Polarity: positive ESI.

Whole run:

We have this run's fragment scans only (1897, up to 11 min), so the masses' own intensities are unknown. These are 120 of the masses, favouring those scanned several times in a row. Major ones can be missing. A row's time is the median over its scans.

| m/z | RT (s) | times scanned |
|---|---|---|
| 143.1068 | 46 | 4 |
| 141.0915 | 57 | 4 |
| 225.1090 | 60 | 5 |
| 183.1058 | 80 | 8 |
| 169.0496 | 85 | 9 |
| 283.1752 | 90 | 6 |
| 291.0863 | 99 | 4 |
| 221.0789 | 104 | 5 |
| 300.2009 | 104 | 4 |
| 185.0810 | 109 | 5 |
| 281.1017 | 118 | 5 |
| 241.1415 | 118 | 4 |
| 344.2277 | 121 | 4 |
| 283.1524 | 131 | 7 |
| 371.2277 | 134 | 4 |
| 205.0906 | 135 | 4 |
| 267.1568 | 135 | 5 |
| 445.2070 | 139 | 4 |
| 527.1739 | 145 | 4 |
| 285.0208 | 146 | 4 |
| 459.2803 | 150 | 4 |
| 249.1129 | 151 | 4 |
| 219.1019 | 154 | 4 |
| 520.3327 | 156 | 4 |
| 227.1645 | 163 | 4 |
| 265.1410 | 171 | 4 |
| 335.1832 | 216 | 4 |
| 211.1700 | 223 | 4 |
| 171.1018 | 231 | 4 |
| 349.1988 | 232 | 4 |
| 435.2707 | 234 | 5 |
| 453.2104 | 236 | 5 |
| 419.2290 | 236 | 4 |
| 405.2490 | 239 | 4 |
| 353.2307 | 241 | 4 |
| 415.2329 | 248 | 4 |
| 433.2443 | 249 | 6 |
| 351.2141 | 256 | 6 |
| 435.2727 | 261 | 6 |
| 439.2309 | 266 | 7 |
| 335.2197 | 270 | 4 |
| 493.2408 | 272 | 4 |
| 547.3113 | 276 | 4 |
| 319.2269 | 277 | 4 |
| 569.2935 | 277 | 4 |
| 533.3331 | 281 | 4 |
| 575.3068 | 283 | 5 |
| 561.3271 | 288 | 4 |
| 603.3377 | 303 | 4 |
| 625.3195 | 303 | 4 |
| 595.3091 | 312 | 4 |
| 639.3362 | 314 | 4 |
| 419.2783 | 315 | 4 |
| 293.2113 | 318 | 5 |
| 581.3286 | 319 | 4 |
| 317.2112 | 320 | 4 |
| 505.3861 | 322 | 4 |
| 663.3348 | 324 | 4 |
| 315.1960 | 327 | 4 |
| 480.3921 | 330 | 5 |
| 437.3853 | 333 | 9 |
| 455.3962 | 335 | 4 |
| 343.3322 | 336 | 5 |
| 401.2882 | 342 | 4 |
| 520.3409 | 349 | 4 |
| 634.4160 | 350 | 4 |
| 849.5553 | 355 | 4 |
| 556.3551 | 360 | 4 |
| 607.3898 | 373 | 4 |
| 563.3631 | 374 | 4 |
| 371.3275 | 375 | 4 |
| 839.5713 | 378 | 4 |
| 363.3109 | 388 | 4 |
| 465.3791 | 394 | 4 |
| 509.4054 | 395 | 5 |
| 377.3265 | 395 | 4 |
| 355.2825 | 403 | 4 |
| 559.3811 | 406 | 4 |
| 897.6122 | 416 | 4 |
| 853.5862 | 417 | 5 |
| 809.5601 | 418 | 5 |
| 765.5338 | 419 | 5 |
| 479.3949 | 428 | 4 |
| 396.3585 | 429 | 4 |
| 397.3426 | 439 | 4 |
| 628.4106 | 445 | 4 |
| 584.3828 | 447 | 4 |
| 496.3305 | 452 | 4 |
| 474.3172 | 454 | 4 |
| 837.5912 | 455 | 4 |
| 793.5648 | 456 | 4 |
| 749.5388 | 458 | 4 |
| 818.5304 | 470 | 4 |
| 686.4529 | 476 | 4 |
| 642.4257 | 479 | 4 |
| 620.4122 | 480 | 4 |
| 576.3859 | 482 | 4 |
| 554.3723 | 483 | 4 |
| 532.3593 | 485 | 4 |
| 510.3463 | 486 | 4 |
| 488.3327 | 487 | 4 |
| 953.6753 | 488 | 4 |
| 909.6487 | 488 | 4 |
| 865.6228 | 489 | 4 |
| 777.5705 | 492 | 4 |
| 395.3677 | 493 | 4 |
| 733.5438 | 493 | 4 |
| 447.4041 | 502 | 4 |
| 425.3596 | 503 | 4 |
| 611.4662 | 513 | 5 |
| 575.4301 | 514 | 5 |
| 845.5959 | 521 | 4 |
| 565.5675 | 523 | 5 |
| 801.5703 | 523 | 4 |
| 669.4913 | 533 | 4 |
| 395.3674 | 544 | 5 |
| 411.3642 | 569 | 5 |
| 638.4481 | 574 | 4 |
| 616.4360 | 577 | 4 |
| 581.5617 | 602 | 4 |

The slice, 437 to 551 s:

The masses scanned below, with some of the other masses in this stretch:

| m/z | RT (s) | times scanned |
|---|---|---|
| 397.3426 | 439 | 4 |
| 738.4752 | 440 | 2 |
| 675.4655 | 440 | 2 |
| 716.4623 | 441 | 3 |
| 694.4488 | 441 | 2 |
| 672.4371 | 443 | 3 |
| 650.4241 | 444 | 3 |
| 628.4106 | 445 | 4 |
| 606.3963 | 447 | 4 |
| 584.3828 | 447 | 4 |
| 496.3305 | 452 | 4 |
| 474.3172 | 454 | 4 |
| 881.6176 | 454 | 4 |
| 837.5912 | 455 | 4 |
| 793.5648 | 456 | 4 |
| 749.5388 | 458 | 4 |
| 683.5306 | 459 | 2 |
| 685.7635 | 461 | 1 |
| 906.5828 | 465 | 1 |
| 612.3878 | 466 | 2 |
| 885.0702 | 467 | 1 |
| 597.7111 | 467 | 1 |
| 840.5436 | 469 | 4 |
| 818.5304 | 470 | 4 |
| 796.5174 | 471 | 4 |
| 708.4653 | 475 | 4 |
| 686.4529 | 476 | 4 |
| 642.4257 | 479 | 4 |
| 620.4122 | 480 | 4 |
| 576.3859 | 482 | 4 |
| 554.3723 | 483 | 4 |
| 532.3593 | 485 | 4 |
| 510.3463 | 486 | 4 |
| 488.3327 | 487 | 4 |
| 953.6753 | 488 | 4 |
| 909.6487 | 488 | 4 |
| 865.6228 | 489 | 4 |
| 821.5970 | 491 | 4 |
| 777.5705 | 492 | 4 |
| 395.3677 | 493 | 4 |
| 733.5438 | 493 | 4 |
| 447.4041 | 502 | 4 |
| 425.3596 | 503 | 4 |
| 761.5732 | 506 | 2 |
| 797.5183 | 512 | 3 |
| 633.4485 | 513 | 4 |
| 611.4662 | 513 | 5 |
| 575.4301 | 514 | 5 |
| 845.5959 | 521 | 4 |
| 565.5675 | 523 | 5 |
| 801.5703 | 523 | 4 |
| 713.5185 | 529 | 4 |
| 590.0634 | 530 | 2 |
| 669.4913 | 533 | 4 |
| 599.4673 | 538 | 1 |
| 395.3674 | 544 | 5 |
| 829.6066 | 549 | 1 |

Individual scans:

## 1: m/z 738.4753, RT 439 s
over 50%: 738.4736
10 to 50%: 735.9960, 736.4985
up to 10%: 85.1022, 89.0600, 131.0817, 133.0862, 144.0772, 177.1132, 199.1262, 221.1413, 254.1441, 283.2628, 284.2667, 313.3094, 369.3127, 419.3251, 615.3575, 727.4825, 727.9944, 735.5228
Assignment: Fragments with one fitting formula: 133.0862 C6H13O3+, 131.0817 C5H11N2O2+, 89.0600 C4H9O2+. Possible markers: 133.0862 (polyethylene glycol unit), 89.0600 (polyethylene glycol unit).

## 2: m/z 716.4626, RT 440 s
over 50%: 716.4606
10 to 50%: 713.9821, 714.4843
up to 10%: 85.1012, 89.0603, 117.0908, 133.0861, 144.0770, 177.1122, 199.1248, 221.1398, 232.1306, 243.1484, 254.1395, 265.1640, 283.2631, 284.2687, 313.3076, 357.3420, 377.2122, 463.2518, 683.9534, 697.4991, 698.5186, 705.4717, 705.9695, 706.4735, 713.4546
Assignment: Best ion formula, uncertain: C34H70NO12S+. This scan alone may not settle the call.

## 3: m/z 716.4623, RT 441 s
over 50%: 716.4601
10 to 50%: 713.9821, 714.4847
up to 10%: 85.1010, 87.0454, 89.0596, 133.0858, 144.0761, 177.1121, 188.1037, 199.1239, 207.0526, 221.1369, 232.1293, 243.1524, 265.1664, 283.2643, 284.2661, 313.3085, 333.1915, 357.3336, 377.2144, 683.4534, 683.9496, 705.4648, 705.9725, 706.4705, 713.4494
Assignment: Best ion formula, uncertain: C34H70NO12S+. This scan alone may not settle the call.

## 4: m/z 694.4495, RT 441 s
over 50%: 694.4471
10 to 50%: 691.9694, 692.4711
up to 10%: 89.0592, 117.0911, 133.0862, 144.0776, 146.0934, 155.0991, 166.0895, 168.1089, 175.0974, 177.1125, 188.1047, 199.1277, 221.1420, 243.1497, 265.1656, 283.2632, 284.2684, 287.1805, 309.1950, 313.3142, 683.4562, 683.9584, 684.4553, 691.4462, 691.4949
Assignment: Fragments with one fitting formula: 133.0862 C6H13O3+, 117.0911 C6H13O2+, 89.0592 C4H9O2+. Possible markers: 133.0862 (polyethylene glycol unit), 89.0592 (polyethylene glycol unit).

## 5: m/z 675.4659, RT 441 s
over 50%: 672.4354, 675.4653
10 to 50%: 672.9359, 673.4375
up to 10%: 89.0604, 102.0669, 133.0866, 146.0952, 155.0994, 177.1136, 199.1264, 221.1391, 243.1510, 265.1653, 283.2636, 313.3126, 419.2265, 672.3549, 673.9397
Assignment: Best ion formula, uncertain: C34H68NaO11+.

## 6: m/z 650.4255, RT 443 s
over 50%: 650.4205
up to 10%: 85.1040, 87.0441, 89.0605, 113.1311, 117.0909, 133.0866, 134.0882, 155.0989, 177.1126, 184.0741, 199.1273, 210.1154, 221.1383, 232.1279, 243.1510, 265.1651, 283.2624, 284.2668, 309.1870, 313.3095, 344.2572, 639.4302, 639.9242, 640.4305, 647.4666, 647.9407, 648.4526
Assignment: Fragments with one fitting formula: 117.0909 C6H13O2+, 87.0441 C4H7O2+.

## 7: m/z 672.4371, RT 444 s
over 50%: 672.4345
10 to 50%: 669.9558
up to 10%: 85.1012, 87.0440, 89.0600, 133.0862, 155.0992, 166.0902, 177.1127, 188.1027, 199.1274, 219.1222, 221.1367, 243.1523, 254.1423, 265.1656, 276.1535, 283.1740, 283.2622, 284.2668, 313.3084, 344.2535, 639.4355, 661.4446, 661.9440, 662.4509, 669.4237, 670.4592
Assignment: Fragments with one fitting formula: 133.0862 C6H13O3+, 89.0600 C4H9O2+, 87.0440 C4H7O2+, 85.1012 C6H13+. Possible markers: 133.0862 (polyethylene glycol unit), 89.0600 (polyethylene glycol unit).

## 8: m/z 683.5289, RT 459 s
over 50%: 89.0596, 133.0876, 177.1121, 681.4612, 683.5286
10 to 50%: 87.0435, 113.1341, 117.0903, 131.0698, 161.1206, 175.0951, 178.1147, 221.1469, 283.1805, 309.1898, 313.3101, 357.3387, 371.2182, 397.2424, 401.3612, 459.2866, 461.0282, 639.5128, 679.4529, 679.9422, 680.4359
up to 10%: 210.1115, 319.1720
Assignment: Best ion formula, uncertain: C36H75O11+. This scan alone may not settle the call.

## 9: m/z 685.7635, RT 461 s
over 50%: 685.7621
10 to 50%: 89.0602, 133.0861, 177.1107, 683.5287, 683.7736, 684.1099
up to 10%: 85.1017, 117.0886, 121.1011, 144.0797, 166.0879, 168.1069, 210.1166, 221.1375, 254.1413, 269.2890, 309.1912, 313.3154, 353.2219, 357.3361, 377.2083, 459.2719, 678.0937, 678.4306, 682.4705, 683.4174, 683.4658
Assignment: Fragments with one fitting formula: 133.0861 C6H13O3+, 121.1011 C9H13+, 89.0602 C4H9O2+, 85.1017 C6H13+. Possible markers: 133.0861 (polyethylene glycol unit), 89.0602 (polyethylene glycol unit).

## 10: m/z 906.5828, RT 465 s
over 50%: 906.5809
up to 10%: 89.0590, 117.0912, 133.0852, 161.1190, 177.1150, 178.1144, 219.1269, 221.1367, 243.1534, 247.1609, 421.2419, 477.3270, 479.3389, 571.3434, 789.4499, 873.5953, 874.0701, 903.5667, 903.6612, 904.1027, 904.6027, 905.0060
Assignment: Fragments with one fitting formula: 117.0912 C6H13O2+, 89.0590 C4H9O2+.

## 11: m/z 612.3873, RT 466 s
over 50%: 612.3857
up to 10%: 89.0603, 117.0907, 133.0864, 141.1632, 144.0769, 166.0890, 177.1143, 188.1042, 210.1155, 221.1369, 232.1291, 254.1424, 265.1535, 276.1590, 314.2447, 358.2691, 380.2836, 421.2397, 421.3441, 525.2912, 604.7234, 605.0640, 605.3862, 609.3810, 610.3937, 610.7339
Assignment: Fragments with one fitting formula: 141.1632 C10H21+, 133.0864 C6H13O3+, 117.0907 C6H13O2+. Possible markers: 133.0864 (polyethylene glycol unit).

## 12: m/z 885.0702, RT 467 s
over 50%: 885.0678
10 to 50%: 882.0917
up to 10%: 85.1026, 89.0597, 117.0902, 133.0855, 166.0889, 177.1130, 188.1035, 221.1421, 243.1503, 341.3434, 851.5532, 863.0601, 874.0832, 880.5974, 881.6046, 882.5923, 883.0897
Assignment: Fragments with one fitting formula: 133.0855 C6H13O3+, 89.0597 C4H9O2+. Possible markers: 133.0855 (polyethylene glycol unit), 89.0597 (polyethylene glycol unit).

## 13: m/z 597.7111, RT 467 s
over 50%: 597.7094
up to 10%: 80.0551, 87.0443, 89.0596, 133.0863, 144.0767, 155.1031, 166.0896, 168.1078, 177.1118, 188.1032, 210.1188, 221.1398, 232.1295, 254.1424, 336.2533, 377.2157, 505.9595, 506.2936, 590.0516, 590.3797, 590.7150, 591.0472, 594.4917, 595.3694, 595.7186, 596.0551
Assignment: Fragments with one fitting formula: 133.0863 C6H13O3+, 89.0596 C4H9O2+, 87.0443 C4H7O2+. Possible markers: 133.0863 (polyethylene glycol unit), 89.0596 (polyethylene glycol unit).

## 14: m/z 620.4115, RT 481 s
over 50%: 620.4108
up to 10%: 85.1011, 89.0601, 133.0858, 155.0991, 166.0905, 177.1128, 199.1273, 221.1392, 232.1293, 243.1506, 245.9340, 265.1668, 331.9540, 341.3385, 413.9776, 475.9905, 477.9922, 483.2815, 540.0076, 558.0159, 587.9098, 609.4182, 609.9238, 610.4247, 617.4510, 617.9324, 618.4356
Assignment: Fragments with one fitting formula: 133.0858 C6H13O3+, 89.0601 C4H9O2+, 85.1011 C6H13+. Possible markers: 133.0858 (polyethylene glycol unit), 89.0601 (polyethylene glycol unit).

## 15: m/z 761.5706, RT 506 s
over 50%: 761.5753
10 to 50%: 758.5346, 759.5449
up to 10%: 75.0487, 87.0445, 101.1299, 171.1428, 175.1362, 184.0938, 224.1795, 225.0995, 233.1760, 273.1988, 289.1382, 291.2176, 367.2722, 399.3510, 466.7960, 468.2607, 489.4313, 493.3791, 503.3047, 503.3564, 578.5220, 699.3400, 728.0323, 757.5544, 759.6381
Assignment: Fragments with one fitting formula: 87.0445 C4H7O2+.

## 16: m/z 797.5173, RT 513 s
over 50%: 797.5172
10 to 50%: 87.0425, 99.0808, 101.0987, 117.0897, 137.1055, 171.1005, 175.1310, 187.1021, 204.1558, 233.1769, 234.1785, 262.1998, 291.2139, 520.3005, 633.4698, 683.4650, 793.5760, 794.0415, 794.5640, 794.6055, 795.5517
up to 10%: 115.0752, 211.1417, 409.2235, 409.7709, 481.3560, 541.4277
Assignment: Fragments with one fitting formula: 115.0752 C6H11O2+, 99.0808 C6H11O+.

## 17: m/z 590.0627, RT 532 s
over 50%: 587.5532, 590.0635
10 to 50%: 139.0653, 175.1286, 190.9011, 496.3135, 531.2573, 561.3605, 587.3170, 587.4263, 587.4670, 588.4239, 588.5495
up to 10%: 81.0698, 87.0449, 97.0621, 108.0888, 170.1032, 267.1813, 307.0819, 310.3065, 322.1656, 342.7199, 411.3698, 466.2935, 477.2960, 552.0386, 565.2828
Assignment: Fragments with one fitting formula: 170.1032 C6H12N5O+, 81.0698 C6H9+.

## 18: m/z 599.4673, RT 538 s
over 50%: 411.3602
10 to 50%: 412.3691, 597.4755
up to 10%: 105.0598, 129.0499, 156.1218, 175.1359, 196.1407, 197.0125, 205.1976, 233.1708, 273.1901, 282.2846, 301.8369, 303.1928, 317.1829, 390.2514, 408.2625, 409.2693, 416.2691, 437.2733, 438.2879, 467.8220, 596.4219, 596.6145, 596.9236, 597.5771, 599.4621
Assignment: Best ion formula, uncertain: C38H63O5+. (p = 0.57).
Peaks:
- 411.3602: C29H47O+
- 412.3691: C29H48O+•
- 599.4621: C38H63O5+ (precursor)

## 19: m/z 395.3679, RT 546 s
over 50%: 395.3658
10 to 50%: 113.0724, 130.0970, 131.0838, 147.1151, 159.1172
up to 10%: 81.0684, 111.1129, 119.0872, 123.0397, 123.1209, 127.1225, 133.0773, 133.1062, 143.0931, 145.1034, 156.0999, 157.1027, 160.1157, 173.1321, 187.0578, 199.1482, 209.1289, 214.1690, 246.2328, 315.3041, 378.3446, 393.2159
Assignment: Composition C29H47+; not identified further. This scan alone may not settle the call.

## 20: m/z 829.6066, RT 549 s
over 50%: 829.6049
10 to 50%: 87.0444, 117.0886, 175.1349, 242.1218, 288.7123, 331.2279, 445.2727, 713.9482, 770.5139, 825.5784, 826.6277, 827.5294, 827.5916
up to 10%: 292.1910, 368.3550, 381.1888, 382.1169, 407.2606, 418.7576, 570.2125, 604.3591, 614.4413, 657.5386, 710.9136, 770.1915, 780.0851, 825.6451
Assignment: Fragments with one fitting formula: 87.0444 C4H7O2+.

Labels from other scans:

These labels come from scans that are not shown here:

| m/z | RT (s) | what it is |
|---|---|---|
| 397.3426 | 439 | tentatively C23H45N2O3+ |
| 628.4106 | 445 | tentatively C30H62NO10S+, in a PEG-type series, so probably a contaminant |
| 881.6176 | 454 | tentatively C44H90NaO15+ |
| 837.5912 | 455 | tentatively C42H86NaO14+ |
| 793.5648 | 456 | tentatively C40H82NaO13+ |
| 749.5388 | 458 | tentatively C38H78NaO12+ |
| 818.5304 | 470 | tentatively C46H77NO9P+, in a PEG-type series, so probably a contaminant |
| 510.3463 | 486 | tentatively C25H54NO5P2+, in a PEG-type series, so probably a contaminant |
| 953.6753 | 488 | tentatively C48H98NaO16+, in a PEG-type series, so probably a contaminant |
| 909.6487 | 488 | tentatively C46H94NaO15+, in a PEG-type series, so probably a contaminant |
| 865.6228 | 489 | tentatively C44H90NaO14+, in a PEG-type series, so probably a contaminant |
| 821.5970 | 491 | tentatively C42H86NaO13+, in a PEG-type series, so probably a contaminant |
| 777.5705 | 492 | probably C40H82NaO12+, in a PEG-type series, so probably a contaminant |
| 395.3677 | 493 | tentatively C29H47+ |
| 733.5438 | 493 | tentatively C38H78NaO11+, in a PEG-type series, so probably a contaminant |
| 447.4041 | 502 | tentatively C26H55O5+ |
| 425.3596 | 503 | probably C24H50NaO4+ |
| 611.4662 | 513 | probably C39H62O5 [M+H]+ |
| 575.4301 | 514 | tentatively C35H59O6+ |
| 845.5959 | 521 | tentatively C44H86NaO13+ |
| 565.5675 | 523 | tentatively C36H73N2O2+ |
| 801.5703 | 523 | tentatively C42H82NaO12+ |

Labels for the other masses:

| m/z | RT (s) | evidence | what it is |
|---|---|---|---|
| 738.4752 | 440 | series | probably a PEG-type polymer or detergent, in a series 44.026 Da apart in neutral mass |
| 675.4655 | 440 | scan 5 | tentatively C34H68NaO11+ |
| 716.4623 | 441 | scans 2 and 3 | tentatively C34H70NO12S+, in a PEG-type series, so probably a contaminant |
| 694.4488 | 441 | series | probably a PEG-type polymer or detergent, in a series 44.026 Da apart in neutral mass |
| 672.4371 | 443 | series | probably a PEG-type polymer or detergent, in a series 44.026 Da apart in neutral mass |
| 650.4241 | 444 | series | probably a PEG-type polymer or detergent, in a series 44.026 Da apart in neutral mass |
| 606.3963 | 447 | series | probably a PEG-type polymer or detergent, in a series 44.026 Da apart in neutral mass |
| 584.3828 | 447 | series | probably a PEG-type polymer or detergent, in a series 44.026 Da apart in neutral mass |
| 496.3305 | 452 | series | probably a PEG-type polymer or detergent, in a series 44.026 Da apart in neutral mass |
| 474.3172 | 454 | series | probably a PEG-type polymer or detergent, in a series 44.026 Da apart in neutral mass |
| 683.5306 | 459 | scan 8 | tentatively C36H75O11+ |
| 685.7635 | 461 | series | probably a PEG-type polymer or detergent, in a series 44.026 Da apart in neutral mass |
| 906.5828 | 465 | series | probably a PEG-type polymer or detergent, in a series 44.026 Da apart in neutral mass |
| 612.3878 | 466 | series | probably a PEG-type polymer or detergent, in a series 44.026 Da apart in neutral mass |
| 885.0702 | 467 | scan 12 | unassigned |
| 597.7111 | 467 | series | probably a PEG-type polymer or detergent, in a series 44.026 Da apart in neutral mass |
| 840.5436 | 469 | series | probably a PEG-type polymer or detergent, in a series 44.026 Da apart in neutral mass |
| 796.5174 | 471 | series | probably a PEG-type polymer or detergent, in a series 44.026 Da apart in neutral mass |
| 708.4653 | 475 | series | probably a PEG-type polymer or detergent, in a series 44.026 Da apart in neutral mass |
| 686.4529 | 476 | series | probably a PEG-type polymer or detergent, in a series 44.026 Da apart in neutral mass |
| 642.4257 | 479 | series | probably a PEG-type polymer or detergent, in a series 44.026 Da apart in neutral mass |
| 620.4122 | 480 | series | probably a PEG-type polymer or detergent, in a series 44.026 Da apart in neutral mass |
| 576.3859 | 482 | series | probably a PEG-type polymer or detergent, in a series 44.026 Da apart in neutral mass |
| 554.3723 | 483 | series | probably a PEG-type polymer or detergent, in a series 44.026 Da apart in neutral mass |
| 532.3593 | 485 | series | probably a PEG-type polymer or detergent, in a series 44.026 Da apart in neutral mass |
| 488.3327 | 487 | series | probably a PEG-type polymer or detergent, in a series 44.026 Da apart in neutral mass |
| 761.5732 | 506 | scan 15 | unassigned |
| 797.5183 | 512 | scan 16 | unassigned |
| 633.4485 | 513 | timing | probably [M+Na]+ of the molecule that gives 611.4662 (C39H62O5) |
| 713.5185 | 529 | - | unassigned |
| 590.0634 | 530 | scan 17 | unassigned |
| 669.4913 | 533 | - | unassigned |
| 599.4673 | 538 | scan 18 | tentatively C38H63O5+ |
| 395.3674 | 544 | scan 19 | probably C29H47+ |
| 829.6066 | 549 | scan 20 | unassigned |

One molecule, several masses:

- At 513 s, 2 masses probably come from one molecule, C39H62O5: 611.4662 [M+H]+ and 633.4485 [M+Na]+.